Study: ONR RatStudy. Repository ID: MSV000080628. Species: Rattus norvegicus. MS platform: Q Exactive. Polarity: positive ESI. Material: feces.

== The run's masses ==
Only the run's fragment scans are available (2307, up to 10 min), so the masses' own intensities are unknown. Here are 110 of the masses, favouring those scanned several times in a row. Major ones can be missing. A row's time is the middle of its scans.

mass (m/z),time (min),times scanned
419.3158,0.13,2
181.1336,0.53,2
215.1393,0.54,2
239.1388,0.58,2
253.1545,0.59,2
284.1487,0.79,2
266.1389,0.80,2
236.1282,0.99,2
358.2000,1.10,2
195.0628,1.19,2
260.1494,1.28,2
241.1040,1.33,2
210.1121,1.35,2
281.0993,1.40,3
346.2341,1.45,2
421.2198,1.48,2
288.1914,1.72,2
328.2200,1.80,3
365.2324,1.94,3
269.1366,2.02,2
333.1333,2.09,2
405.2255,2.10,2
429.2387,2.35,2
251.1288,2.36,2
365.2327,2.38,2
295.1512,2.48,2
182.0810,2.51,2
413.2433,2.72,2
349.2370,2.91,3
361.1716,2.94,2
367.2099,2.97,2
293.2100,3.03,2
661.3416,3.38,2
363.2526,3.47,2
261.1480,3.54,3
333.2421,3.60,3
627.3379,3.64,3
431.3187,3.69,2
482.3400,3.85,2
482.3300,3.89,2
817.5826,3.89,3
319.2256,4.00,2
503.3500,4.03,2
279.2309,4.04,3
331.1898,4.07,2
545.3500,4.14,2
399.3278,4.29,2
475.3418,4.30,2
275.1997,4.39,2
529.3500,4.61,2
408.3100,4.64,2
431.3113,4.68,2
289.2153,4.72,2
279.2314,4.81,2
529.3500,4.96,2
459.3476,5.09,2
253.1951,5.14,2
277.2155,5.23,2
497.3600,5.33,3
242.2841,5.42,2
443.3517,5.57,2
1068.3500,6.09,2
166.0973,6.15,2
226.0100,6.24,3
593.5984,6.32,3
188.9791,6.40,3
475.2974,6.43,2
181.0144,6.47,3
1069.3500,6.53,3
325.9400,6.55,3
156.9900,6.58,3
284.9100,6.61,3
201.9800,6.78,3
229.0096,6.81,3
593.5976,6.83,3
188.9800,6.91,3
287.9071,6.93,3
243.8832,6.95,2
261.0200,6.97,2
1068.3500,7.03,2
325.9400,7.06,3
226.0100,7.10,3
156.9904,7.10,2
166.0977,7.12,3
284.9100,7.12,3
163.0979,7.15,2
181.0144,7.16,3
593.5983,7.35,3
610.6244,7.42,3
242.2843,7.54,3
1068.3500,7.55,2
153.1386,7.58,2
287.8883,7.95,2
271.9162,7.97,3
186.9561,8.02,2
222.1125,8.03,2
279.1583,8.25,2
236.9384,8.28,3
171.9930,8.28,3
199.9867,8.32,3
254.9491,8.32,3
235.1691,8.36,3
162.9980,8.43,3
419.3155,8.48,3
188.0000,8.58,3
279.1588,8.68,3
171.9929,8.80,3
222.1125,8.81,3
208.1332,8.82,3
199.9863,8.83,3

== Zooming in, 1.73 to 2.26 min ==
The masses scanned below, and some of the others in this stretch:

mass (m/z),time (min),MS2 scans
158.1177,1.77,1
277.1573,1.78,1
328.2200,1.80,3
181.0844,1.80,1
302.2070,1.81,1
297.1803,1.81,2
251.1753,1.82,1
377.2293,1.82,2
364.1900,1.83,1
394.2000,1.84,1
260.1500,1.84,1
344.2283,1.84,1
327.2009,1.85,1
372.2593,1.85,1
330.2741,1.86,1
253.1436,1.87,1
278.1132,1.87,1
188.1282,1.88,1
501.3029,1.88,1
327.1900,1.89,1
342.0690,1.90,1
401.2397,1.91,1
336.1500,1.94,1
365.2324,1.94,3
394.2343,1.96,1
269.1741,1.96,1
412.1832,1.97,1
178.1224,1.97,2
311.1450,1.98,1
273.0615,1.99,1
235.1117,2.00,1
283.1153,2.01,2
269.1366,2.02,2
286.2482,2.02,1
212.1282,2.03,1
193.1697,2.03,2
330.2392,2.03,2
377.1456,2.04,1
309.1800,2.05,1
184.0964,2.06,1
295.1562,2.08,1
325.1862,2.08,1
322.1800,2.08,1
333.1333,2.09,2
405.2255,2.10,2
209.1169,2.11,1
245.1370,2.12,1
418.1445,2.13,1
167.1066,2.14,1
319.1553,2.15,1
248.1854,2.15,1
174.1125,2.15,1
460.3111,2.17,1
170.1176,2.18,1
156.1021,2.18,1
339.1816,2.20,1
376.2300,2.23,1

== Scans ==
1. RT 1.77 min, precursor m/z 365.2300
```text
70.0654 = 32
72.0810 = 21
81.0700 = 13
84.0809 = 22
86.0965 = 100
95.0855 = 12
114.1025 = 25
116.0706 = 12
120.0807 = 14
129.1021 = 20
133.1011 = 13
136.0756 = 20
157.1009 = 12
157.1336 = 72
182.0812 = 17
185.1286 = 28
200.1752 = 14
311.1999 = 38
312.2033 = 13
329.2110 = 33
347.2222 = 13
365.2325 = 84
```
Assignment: Mass differences fit 2 H2O to 329.2110, 3 H2O to 311.1999. Low-mass fragments fit 157.1009 C12H13+, 133.1011 C10H13+, 120.0807 C8H10N+, 116.0706 C5H10NO2+, 95.0855 C7H11+, 86.0965 C5H12N+, 84.0809 C5H10N+, 81.0700 C6H9+, 72.0810 C4H10N+, 70.0654 C4H8N+. Possible markers: 86.0965 (leucine or isoleucine immonium), 84.0809 (lysine or pipecolate immonium), 70.0654 (proline immonium).

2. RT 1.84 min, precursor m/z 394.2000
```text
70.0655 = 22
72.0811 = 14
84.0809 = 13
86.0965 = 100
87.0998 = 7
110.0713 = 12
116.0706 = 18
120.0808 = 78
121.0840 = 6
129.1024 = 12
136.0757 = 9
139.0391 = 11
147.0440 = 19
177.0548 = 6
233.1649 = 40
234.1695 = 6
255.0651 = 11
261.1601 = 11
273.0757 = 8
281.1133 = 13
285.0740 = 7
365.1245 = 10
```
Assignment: Ion C19H28N3O6+, likely [M+H]+ of C19H27N3O6; structure open. (p = 0.84).
Structure candidates for C19H27N3O6 [M+H]+, most likely first:
- 0.24 Ile-Phe-Asp, CCC(C)C(N)C(=O)NC(Cc1ccccc1)C(=O)NC(CC(=O)O)C(=O)O
- 0.05 Leu-Phe-Asp, CC(C)CC(N)C(=O)NC(Cc1ccccc1)C(=O)NC(CC(=O)O)C(=O)O
- 0.71 not listed
Assigned peaks:
- m/z 281.1133 C13H17N2O5+
- m/z 261.1601 C15H21N2O2+
- m/z 233.1649 C14H21N2O+
- m/z 177.0548 C10H9O3+
- m/z 147.0440 C9H7O2+
- m/z 139.0391 C7H7O3+
- m/z 136.0757 C8H10NO+
- m/z 129.1024 C6H13N2O+
- m/z 120.0808 C8H10N+
- m/z 116.0706 C5H10NO2+
- m/z 110.0713 C5H8N3+
- m/z 86.0965 C5H12N+
- m/z 84.0809 C5H10N+
- m/z 72.0811 C4H10N+
- m/z 70.0655 C4H8N+

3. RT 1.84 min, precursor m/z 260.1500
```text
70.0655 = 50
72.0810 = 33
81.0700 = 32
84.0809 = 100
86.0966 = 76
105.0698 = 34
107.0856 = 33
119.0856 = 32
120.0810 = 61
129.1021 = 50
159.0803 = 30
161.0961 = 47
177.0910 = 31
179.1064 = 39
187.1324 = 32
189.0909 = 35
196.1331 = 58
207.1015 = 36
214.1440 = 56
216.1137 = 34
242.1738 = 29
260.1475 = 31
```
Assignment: Ion C12H22NO5+, likely [M+H]+ of C12H21NO5; structure open. A better scan would help confirm this. (p = 0.89).
Assigned peaks:
- m/z 260.1475 C12H22NO5+ precursor
- m/z 214.1440 C11H20NO3+ (CH2O2 lost)
- m/z 207.1015 C12H15O3+ (2 H2O + NH3 lost)
- m/z 196.1331 C11H18NO2+ (CH2O2 + H2O lost)
- m/z 189.0909 C12H13O2+
- m/z 187.1324 C10H19O3+ (C2H3NO2 lost)
- m/z 179.1064 C11H15O2+
- m/z 177.0910 C11H13O2+
- m/z 161.0961 C11H13O+
- m/z 159.0803 C11H11O+
- m/z 120.0810 C8H10N+
- m/z 119.0856 C9H11+
- m/z 107.0856 C8H11+
- m/z 105.0698 C8H9+
- m/z 86.0966 C5H12N+
- m/z 84.0809 C5H10N+
- m/z 81.0700 C6H9+
- m/z 72.0810 C4H10N+
- m/z 70.0655 C4H8N+

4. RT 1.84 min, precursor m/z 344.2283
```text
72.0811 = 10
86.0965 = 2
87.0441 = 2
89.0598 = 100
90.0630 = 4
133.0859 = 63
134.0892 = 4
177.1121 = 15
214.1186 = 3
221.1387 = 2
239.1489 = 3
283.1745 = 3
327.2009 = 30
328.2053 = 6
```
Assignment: [M+NH4]+ of C14H30O8; best candidate, uncertain: heptaethylene glycol, OCCOCCOCCOCCOCCOCCOCCO. (p = 0.70).
Structure candidates for C14H30O8 [M+NH4]+, most likely first:
- 0.70 heptaethylene glycol, OCCOCCOCCOCCOCCOCCOCCO
- 0.30 not listed
Assigned peaks:
- m/z 327.2009 C14H31O8+ (NH3 lost)
- m/z 177.1121 C8H17O4+
- m/z 133.0859 C6H13O3+
- m/z 89.0598 C4H9O2+

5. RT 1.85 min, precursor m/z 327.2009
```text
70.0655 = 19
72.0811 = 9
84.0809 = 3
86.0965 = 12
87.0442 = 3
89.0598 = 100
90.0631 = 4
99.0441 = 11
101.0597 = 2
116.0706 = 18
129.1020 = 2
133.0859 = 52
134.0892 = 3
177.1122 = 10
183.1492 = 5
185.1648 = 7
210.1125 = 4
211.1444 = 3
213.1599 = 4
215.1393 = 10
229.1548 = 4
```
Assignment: Appears at about the same time as scan 4, and the two masses fit one molecule, C14H30O8, as [M+NH4]+ there and [M+H]+ here. Going by this scan only: Low-mass fragments fit 116.0706 C5H10NO2+, 89.0598 C4H9O2+, 86.0965 C5H12N+, 72.0811 C4H10N+, 70.0655 C4H8N+. Possible markers: 89.0598 (polyethylene glycol unit), 70.0655 (proline immonium).

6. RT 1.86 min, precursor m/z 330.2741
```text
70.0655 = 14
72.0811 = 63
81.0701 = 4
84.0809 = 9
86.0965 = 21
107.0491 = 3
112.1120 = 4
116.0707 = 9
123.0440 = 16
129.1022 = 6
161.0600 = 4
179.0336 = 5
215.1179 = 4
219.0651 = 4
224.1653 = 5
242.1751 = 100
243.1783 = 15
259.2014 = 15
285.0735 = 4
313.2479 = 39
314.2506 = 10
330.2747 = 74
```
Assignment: Ion C17H36N3O3+, likely [M+H]+ of C17H35N3O3; structure open. (p = 0.90).
Structure candidates for C17H35N3O3 [M+H]+, most likely first:
- 0.14 NCCCCNCCCNC(=O)CCCCCCCCC(=O)O (in silico)
- 0.07 NCCCNCCCCNC(=O)CCCCCCCCC(=O)O (in silico)
- 0.79 not listed
Assigned peaks:
- m/z 330.2747 C17H36N3O3+ precursor
- m/z 313.2479 C17H33N2O3+ (NH3 lost)
- m/z 259.2014 C13H27N2O3+ (C4H9N lost)
- m/z 242.1751 C13H24NO3+ (C4H12N2 lost)
- m/z 129.1022 C6H13N2O+
- m/z 123.0440 C7H7O2+
- m/z 116.0707 C5H10NO2+
- m/z 86.0965 C5H12N+
- m/z 84.0809 C5H10N+
- m/z 72.0811 C4H10N+
- m/z 70.0655 C4H8N+

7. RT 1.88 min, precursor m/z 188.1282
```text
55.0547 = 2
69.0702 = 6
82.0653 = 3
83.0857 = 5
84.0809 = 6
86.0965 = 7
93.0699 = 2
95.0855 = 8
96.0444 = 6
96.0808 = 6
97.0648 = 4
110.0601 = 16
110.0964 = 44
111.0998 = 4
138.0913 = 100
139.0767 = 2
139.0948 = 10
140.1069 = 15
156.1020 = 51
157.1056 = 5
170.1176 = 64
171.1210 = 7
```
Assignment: Ion C9H18NO3+, likely [M+H]+ of C9H17NO3; structure open. (p = 0.99).
Assigned peaks:
- m/z 170.1176 C9H16NO2+ (H2O lost)
- m/z 156.1020 C8H14NO2+ (CH4O lost)
- m/z 140.1069 C8H14NO+ (CH4O2 lost)
- m/z 138.0913 C8H12NO+
- m/z 110.0964 C7H12N+ (C2H6O3 lost)
- m/z 110.0601 C6H8NO+
- m/z 97.0648 C6H9O+ (C3H9NO2 lost)
- m/z 96.0808 C6H10N+ (C3H8O3 lost)
- m/z 96.0444 C5H6NO+
- m/z 95.0855 C7H11+ (C2H7NO3 lost)
- m/z 86.0965 C5H12N+
- m/z 84.0809 C5H10N+
- m/z 83.0857 C6H11+
- m/z 69.0702 C5H9+

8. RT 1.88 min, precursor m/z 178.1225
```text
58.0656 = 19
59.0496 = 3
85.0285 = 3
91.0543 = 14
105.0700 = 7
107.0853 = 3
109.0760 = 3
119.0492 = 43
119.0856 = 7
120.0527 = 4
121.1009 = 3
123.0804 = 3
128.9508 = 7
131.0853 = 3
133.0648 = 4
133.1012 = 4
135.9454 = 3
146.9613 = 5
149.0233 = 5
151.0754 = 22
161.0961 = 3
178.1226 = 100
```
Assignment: Composition C11H16NO+; not identified further. (p = 1.00).
Assigned peaks:
- m/z 178.1226 C11H16NO+ precursor
- m/z 161.0961 C11H13O+ (NH3 lost)
- m/z 133.1012 C10H13+ (CH3NO lost)
- m/z 133.0648 C9H9O+ (C2H7N lost)
- m/z 131.0853 C10H11+ (CH5NO lost)
- m/z 123.0804 C8H11O+ (C3H5N lost)
- m/z 119.0856 C9H11+ (C2H5NO lost)
- m/z 119.0492 C8H7O+ (C3H9N lost)
- m/z 107.0853 C8H11+ (C3H5NO lost)
- m/z 105.0700 C8H9+ (C3H7NO lost)
- m/z 91.0543 C7H7+ (C4H9NO lost)
- m/z 59.0496 C3H7O+
- m/z 58.0656 C3H8N+

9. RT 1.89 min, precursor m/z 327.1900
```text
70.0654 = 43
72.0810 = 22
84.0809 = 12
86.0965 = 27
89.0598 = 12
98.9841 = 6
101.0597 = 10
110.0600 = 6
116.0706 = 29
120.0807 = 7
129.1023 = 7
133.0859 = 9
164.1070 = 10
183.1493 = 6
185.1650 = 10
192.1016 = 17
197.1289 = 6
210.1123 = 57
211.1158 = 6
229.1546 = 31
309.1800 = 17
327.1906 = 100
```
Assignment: Ion C16H27N2O5+, likely [M+H]+ of C16H26N2O5; structure open. (p = 0.96).
Assigned peaks:
- m/z 327.1906 C16H27N2O5+ precursor
- m/z 309.1800 C16H25N2O4+ (H2O lost)
- m/z 229.1546 C11H21N2O3+ (C5H6O2 lost)
- m/z 210.1123 C11H16NO3+
- m/z 197.1289 C10H17N2O2+
- m/z 192.1016 C11H14NO2+
- m/z 185.1650 C10H21N2O+
- m/z 183.1493 C10H19N2O+
- m/z 164.1070 C10H14NO+
- m/z 133.0859 C6H13O3+
- m/z 129.1023 C6H13N2O+
- m/z 120.0807 C8H10N+
- m/z 116.0706 C5H10NO2+
- m/z 110.0600 C6H8NO+
- m/z 101.0597 C5H9O2+
- m/z 89.0598 C4H9O2+
- m/z 86.0965 C5H12N+
- m/z 84.0809 C5H10N+
- m/z 72.0810 C4H10N+
- m/z 70.0654 C4H8N+

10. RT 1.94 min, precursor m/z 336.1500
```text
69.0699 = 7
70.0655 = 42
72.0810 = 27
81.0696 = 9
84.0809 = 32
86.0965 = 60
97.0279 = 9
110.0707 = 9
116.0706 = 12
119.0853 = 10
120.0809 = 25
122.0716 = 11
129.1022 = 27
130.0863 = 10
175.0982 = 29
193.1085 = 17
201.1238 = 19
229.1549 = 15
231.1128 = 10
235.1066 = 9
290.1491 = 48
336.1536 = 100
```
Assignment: Low-mass fragments fit 120.0809 C8H10N+, 119.0853 C9H11+, 116.0706 C5H10NO2+, 86.0965 C5H12N+, 84.0809 C5H10N+, 81.0696 C6H9+, 72.0810 C4H10N+, 70.0655 C4H8N+, 69.0699 C5H9+. Possible markers: 120.0809 (phenylalanine immonium), 86.0965 (leucine or isoleucine immonium), 84.0809 (lysine or pipecolate immonium).

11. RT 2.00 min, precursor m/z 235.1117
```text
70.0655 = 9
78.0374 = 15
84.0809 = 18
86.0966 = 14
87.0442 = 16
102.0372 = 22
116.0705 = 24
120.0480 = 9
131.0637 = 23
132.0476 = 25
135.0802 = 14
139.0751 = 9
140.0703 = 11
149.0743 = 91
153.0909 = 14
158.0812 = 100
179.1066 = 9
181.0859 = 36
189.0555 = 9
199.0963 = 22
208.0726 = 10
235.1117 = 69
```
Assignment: Ion C9H19N2O3S+, likely [M+H]+ of C9H18N2O3S; structure open. (p = 0.90). Class: Carboxylic acids and derivatives.
Assigned peaks:
- m/z 235.1117 C9H19N2O3S+ precursor
- m/z 158.0812 C7H12NO3+ (C2H7NS lost)
- m/z 153.0909 C9H13O2+
- m/z 149.0743 C5H13N2OS+ (C4H6O2 lost)
- m/z 140.0703 C7H10NO2+
- m/z 139.0751 C8H11O2+
- m/z 135.0802 C9H11O+
- m/z 132.0476 C5H10NOS+
- m/z 131.0637 C5H11N2S+
- m/z 120.0480 C4H10NOS+
- m/z 116.0705 C5H10NO2+
- m/z 102.0372 C4H8NS+
- m/z 87.0442 C4H7O2+
- m/z 86.0966 C5H12N+
- m/z 84.0809 C5H10N+
- m/z 78.0374 C2H8NS+
- m/z 70.0655 C4H8N+

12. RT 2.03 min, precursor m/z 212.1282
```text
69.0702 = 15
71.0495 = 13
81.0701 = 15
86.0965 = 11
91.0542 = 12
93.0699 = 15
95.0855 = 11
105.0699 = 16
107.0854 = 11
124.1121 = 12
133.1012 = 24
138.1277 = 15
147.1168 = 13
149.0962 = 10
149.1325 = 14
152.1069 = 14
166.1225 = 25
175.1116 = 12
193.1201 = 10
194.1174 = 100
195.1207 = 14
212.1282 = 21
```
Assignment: Composition C11H18NO3+; not identified further. (p = 0.99).
Assigned peaks:
- m/z 212.1282 C11H18NO3+ precursor
- m/z 194.1174 C11H16NO2+ (H2O lost)
- m/z 166.1225 C10H16NO+ (CH2O2 lost)
- m/z 152.1069 C9H14NO+ (C2H4O2 lost)
- m/z 149.0962 C10H13O+ (CH5NO2 lost)
- m/z 138.1277 C9H16N+ (C2H2O3 lost)
- m/z 133.1012 C10H13+ (CH5NO3 lost)
- m/z 124.1121 C8H14N+ (C3H4O3 lost)
- m/z 107.0854 C8H11+
- m/z 105.0699 C8H9+
- m/z 95.0855 C7H11+
- m/z 93.0699 C7H9+
- m/z 91.0542 C7H7+
- m/z 86.0965 C5H12N+
- m/z 81.0701 C6H9+
- m/z 71.0495 C4H7O+
- m/z 69.0702 C5H9+

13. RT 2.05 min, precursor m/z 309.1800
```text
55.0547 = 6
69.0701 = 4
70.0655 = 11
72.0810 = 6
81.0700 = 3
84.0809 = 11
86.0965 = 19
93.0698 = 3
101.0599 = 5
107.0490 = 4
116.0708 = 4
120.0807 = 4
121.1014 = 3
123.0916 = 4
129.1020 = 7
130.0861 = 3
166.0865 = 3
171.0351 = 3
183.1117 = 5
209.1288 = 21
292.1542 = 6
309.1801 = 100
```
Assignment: Best ion formula, uncertain: C16H25N2O4+. (p = 0.80).
Assigned peaks:
- m/z 309.1801 C16H25N2O4+ precursor
- m/z 292.1542 C16H22NO4+ (NH3 lost)
- m/z 209.1288 C11H17N2O2+
- m/z 183.1117 C9H15N2O2+
- m/z 166.0865 C9H12NO2+
- m/z 130.0861 C6H12NO2+
- m/z 129.1020 C6H13N2O+
- m/z 123.0916 C7H11N2+
- m/z 120.0807 C8H10N+
- m/z 116.0708 C5H10NO2+
- m/z 107.0490 C7H7O+
- m/z 101.0599 C5H9O2+
- m/z 93.0698 C7H9+
- m/z 86.0965 C5H12N+
- m/z 84.0809 C5H10N+
- m/z 81.0700 C6H9+
- m/z 72.0810 C4H10N+
- m/z 70.0655 C4H8N+
- m/z 69.0701 C5H9+
- m/z 55.0547 C4H7+

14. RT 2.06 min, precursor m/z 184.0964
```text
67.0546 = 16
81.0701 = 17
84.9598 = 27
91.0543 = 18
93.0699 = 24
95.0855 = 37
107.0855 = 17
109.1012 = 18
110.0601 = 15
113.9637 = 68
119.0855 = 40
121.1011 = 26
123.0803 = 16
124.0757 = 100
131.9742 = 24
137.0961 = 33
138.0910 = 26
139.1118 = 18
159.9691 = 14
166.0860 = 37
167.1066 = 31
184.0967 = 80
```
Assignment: Composition C9H14NO3+; not identified further. (p = 0.98).
Assigned peaks:
- m/z 184.0967 C9H14NO3+ precursor
- m/z 166.0860 C9H12NO2+ (H2O lost)
- m/z 138.0910 C8H12NO+ (CH2O2 lost)
- m/z 124.0757 C7H10NO+ (C2H4O2 lost)
- m/z 123.0803 C8H11O+ (CH3NO2 lost)
- m/z 110.0601 C6H8NO+ (C3H6O2 lost)
- m/z 109.1012 C8H13+ (CHNO3 lost)
- m/z 107.0855 C8H11+ (CH3NO3 lost)
- m/z 95.0855 C7H11+ (C2H3NO3 lost)
- m/z 93.0699 C7H9+ (C2H5NO3 lost)
- m/z 91.0543 C7H7+ (C2H7NO3 lost)
- m/z 81.0701 C6H9+
- m/z 67.0546 C5H7+

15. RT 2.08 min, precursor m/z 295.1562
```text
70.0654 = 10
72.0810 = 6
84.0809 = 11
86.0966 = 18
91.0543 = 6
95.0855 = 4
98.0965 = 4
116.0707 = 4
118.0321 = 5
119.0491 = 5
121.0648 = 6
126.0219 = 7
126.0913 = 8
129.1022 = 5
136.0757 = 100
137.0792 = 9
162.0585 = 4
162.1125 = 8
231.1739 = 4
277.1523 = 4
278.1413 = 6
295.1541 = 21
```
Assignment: Low-mass fragments fit 91.0543 C7H7+, 86.0966 C5H12N+, 84.0809 C5H10N+, 72.0810 C4H10N+, 70.0654 C4H8N+. Possible markers: 86.0966 (leucine or isoleucine immonium).

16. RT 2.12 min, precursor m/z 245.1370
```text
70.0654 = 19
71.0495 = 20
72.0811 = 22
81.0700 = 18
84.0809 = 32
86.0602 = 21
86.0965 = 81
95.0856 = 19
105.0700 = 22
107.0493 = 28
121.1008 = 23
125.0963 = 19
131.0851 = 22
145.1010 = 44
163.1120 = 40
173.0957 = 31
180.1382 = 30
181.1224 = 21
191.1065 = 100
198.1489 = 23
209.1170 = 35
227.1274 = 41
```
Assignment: Mass differences fit H2O to 227.1274, 2 H2O to 209.1170, 3 H2O to 191.1065, CH2O2 + H2O to 181.1224. Low-mass fragments fit 145.1010 C11H13+, 131.0851 C10H11+, 105.0700 C8H9+, 95.0856 C7H11+, 86.0965 C5H12N+, 86.0602 C4H8NO+, 84.0809 C5H10N+, 81.0700 C6H9+, 72.0811 C4H10N+, 70.0654 C4H8N+. Possible markers: 86.0965 (leucine or isoleucine immonium), 84.0809 (lysine or pipecolate immonium), 70.0654 (proline immonium).

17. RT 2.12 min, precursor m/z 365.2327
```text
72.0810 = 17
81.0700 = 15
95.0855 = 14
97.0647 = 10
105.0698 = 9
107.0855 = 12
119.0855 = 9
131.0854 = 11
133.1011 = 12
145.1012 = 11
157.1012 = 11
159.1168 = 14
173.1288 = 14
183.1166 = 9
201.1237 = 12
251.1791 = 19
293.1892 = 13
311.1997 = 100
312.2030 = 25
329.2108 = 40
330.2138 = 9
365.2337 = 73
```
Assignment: Ion C21H33O5+, likely [M+H]+ of C21H32O5; structure open. (p = 0.83).
Structure candidates for C21H32O5 [M+H]+, most likely first:
- 0.27 3a,11b,21-Trihydroxy-20-oxo-5b-pregnan-18-al, CC12CCC(O)CC1CCC1C2C(O)CC2(C=O)C(C(=O)CO)CCC12
- 0.16 Tetrahydrocortisone, CC12CCC(O)CC1CCC1C2C(=O)CC2(C)C1CCC2(O)C(=O)CO
- 0.05 Tetrahydroaldosterone, CC12CCC(O)CC1CCC1C2C2CC3(C(O)O2)C(C(=O)CO)CCC13
- 0.52 not listed
Assigned peaks:
- m/z 365.2337 C21H33O5+ precursor
- m/z 329.2108 C21H29O3+ (2 H2O lost)
- m/z 311.1997 C21H27O2+ (3 H2O lost)
- m/z 293.1892 C21H25O+
- m/z 251.1791 C19H23+
- m/z 183.1166 C14H15+
- m/z 159.1168 C12H15+
- m/z 157.1012 C12H13+
- m/z 145.1012 C11H13+
- m/z 133.1011 C10H13+
- m/z 131.0854 C10H11+
- m/z 119.0855 C9H11+
- m/z 107.0855 C8H11+
- m/z 105.0698 C8H9+
- m/z 97.0647 C6H9O+
- m/z 95.0855 C7H11+
- m/z 81.0700 C6H9+

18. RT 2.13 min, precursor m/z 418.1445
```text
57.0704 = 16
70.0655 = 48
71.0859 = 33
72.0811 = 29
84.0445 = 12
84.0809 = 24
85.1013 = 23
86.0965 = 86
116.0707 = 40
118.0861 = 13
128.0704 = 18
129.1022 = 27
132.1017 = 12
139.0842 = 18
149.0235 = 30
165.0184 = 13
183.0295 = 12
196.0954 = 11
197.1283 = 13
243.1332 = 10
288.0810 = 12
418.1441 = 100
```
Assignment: Low-mass fragments fit 118.0861 C5H12NO2+, 116.0707 C5H10NO2+, 86.0965 C5H12N+, 85.1013 C6H13+, 84.0809 C5H10N+, 84.0445 C4H6NO+, 72.0811 C4H10N+, 71.0859 C5H11+, 70.0655 C4H8N+, 57.0704 C4H9+. Possible markers: 86.0965 (leucine or isoleucine immonium), 84.0809 (lysine or pipecolate immonium), 70.0655 (proline immonium). Formula candidates: C16H24N3O10+ 0.24; C20H24N3O5S+ 0.13.

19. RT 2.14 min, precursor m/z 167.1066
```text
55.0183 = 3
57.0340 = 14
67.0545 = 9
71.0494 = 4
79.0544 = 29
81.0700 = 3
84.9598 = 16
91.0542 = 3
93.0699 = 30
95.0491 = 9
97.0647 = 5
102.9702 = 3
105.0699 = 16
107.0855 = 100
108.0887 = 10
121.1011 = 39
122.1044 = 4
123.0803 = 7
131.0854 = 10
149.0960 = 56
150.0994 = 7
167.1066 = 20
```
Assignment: Composition C10H15O2+; not identified further. (p = 1.00).
Assigned peaks:
- m/z 167.1066 C10H15O2+ precursor
- m/z 149.0960 C10H13O+ (H2O lost)
- m/z 131.0854 C10H11+ (2 H2O lost)
- m/z 123.0803 C8H11O+ (C2H4O lost)
- m/z 107.0855 C8H11+ (C2H4O2 lost)
- m/z 105.0699 C8H9+ (C2H6O2 lost)
- m/z 97.0647 C6H9O+ (C4H6O lost)
- m/z 95.0491 C6H7O+ (C4H8O lost)
- m/z 93.0699 C7H9+ (C3H6O2 lost)
- m/z 79.0544 C6H7+ (C4H8O2 lost)
- m/z 67.0545 C5H7+
- m/z 57.0340 C3H5O+

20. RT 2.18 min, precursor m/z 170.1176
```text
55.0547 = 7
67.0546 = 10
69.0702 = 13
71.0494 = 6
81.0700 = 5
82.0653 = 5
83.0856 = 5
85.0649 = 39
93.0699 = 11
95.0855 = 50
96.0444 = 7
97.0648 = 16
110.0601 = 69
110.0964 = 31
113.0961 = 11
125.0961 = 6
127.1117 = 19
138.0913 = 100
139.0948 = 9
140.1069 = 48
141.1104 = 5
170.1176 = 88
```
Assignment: Ion C9H16NO2+, likely [M+H]+ of C9H15NO2; structure open. (p = 0.84).
Assigned peaks:
- m/z 170.1176 C9H16NO2+ precursor
- m/z 140.1069 C8H14NO+ (CH2O lost)
- m/z 138.0913 C8H12NO+ (CH4O lost)
- m/z 127.1117 C8H15O+ (HNCO lost)
- m/z 125.0961 C8H13O+ (CH3NO lost)
- m/z 113.0961 C7H13O+ (C2H3NO lost)
- m/z 110.0964 C7H12N+ (C2H4O2 lost)
- m/z 110.0601 C6H8NO+ (C3H8O lost)
- m/z 97.0648 C6H9O+ (C3H7NO lost)
- m/z 96.0444 C5H6NO+ (C4H10O lost)
- m/z 95.0855 C7H11+ (C2H5NO2 lost)
- m/z 93.0699 C7H9+ (C2H7NO2 lost)
- m/z 85.0649 C5H9O+ (C4H7NO lost)
- m/z 83.0856 C6H11+ (C3H5NO2 lost)
- m/z 82.0653 C5H8N+ (C4H8O2 lost)
- m/z 81.0700 C6H9+ (C3H7NO2 lost)
- m/z 71.0494 C4H7O+ (C5H9NO lost)
- m/z 69.0702 C5H9+
- m/z 67.0546 C5H7+
- m/z 55.0547 C4H7+

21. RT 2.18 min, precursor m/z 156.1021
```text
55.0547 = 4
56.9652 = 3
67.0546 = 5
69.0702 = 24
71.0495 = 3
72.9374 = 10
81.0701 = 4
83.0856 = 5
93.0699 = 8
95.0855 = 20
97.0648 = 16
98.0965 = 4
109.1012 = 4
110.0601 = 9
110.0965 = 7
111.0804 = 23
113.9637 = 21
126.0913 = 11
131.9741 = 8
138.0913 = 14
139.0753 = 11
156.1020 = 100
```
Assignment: Composition C8H14NO2+; not identified further. (p = 0.92).
Assigned peaks:
- m/z 156.1020 C8H14NO2+ precursor
- m/z 139.0753 C8H11O2+ (NH3 lost)
- m/z 138.0913 C8H12NO+ (H2O lost)
- m/z 126.0913 C7H12NO+ (CH2O lost)
- m/z 111.0804 C7H11O+ (CH3NO lost)
- m/z 110.0965 C7H12N+ (CH2O2 lost)
- m/z 110.0601 C6H8NO+ (C2H6O lost)
- m/z 98.0965 C6H12N+ (C2H2O2 lost)
- m/z 97.0648 C6H9O+ (C2H5NO lost)
- m/z 95.0855 C7H11+ (CH3NO2 lost)
- m/z 93.0699 C7H9+ (CH5NO2 lost)
- m/z 83.0856 C6H11+ (C2H3NO2 lost)
- m/z 81.0701 C6H9+ (C2H5NO2 lost)
- m/z 71.0495 C4H7O+ (C4H7NO lost)
- m/z 69.0702 C5H9+ (C3H5NO2 lost)
- m/z 67.0546 C5H7+ (C3H7NO2 lost)
- m/z 55.0547 C4H7+

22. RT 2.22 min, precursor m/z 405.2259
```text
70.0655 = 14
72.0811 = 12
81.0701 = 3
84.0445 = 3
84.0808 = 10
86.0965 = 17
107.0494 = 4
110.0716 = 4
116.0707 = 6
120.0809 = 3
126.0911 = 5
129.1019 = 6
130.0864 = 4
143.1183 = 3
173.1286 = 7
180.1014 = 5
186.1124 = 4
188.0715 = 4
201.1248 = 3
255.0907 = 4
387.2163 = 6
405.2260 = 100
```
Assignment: Best ion formula, uncertain: C18H33N2O8+. A better scan would help confirm this. (p = 0.63).
Assigned peaks:
- m/z 405.2260 C18H33N2O8+ precursor
- m/z 201.1248 C9H17N2O3+
- m/z 188.0715 C11H10NO2+
- m/z 186.1124 C9H16NO3+
- m/z 180.1014 C10H14NO2+
- m/z 173.1286 C8H17N2O2+
- m/z 143.1183 C7H15N2O+
- m/z 130.0864 C6H12NO2+
- m/z 129.1019 C6H13N2O+
- m/z 126.0911 C7H12NO+
- m/z 120.0809 C8H10N+
- m/z 116.0707 C5H10NO2+
- m/z 107.0494 C7H7O+
- m/z 86.0965 C5H12N+
- m/z 84.0808 C5H10N+
- m/z 84.0445 C4H6NO+
- m/z 81.0701 C6H9+
- m/z 72.0811 C4H10N+
- m/z 70.0655 C4H8N+

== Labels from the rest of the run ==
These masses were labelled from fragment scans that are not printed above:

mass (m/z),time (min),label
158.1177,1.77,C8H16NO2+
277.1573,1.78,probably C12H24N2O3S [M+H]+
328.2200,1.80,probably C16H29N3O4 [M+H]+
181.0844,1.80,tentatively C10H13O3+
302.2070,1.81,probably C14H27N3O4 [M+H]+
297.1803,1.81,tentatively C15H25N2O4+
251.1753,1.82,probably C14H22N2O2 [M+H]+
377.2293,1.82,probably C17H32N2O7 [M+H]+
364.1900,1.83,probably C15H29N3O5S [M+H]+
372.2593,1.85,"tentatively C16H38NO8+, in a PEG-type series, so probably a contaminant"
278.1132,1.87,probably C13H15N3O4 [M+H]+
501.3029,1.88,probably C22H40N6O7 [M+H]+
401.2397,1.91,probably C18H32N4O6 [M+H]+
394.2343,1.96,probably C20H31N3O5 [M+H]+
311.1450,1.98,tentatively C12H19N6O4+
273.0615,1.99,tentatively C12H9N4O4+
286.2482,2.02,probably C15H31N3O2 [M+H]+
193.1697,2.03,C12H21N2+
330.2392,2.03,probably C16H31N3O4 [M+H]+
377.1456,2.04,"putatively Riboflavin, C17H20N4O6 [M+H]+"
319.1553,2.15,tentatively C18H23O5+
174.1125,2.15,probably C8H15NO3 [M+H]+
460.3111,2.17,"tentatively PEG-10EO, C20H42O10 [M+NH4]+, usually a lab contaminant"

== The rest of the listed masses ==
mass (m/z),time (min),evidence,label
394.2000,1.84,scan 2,probably C19H27N3O6 [M+H]+
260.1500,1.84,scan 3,probably C12H21NO5 [M+H]+
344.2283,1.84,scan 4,"tentatively heptaethylene glycol, C14H30O8 [M+NH4]+, usually a lab contaminant"
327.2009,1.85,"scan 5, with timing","probably [M+H]+ of the molecule that gives 344.2283 (tentatively heptaethylene glycol), usually a lab contaminant"
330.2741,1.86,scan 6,probably C17H35N3O3 [M+H]+
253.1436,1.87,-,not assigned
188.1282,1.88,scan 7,probably C9H17NO3 [M+H]+
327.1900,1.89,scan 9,probably C16H26N2O5 [M+H]+
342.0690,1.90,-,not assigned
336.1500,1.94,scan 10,not assigned
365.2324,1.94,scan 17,probably C21H32O5 [M+H]+
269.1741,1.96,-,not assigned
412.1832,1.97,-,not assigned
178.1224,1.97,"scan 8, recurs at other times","C11H16NO+ (perhaps background, or a peak's tail)"
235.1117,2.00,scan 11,probably C9H18N2O3S [M+H]+
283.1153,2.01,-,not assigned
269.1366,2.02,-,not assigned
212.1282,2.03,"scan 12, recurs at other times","C11H18NO3+ (perhaps background, or a peak's tail)"
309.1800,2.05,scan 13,tentatively C16H25N2O4+
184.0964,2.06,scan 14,C9H14NO3+
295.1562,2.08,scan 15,not assigned
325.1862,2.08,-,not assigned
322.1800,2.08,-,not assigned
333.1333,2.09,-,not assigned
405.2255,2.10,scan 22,tentatively C18H33N2O8+
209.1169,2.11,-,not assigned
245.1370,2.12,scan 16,not assigned
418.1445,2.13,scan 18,not assigned
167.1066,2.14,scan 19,C10H15O2+
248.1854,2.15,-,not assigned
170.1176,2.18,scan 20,probably C9H15NO2 [M+H]+
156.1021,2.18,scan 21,C8H14NO2+
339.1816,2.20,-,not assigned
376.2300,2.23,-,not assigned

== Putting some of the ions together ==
- At 1.84 min, 2 masses probably come from one molecule, tentatively heptaethylene glycol (C14H30O8), usually a lab contaminant: 344.2283 [M+NH4]+ and 327.2009 [M+H]+.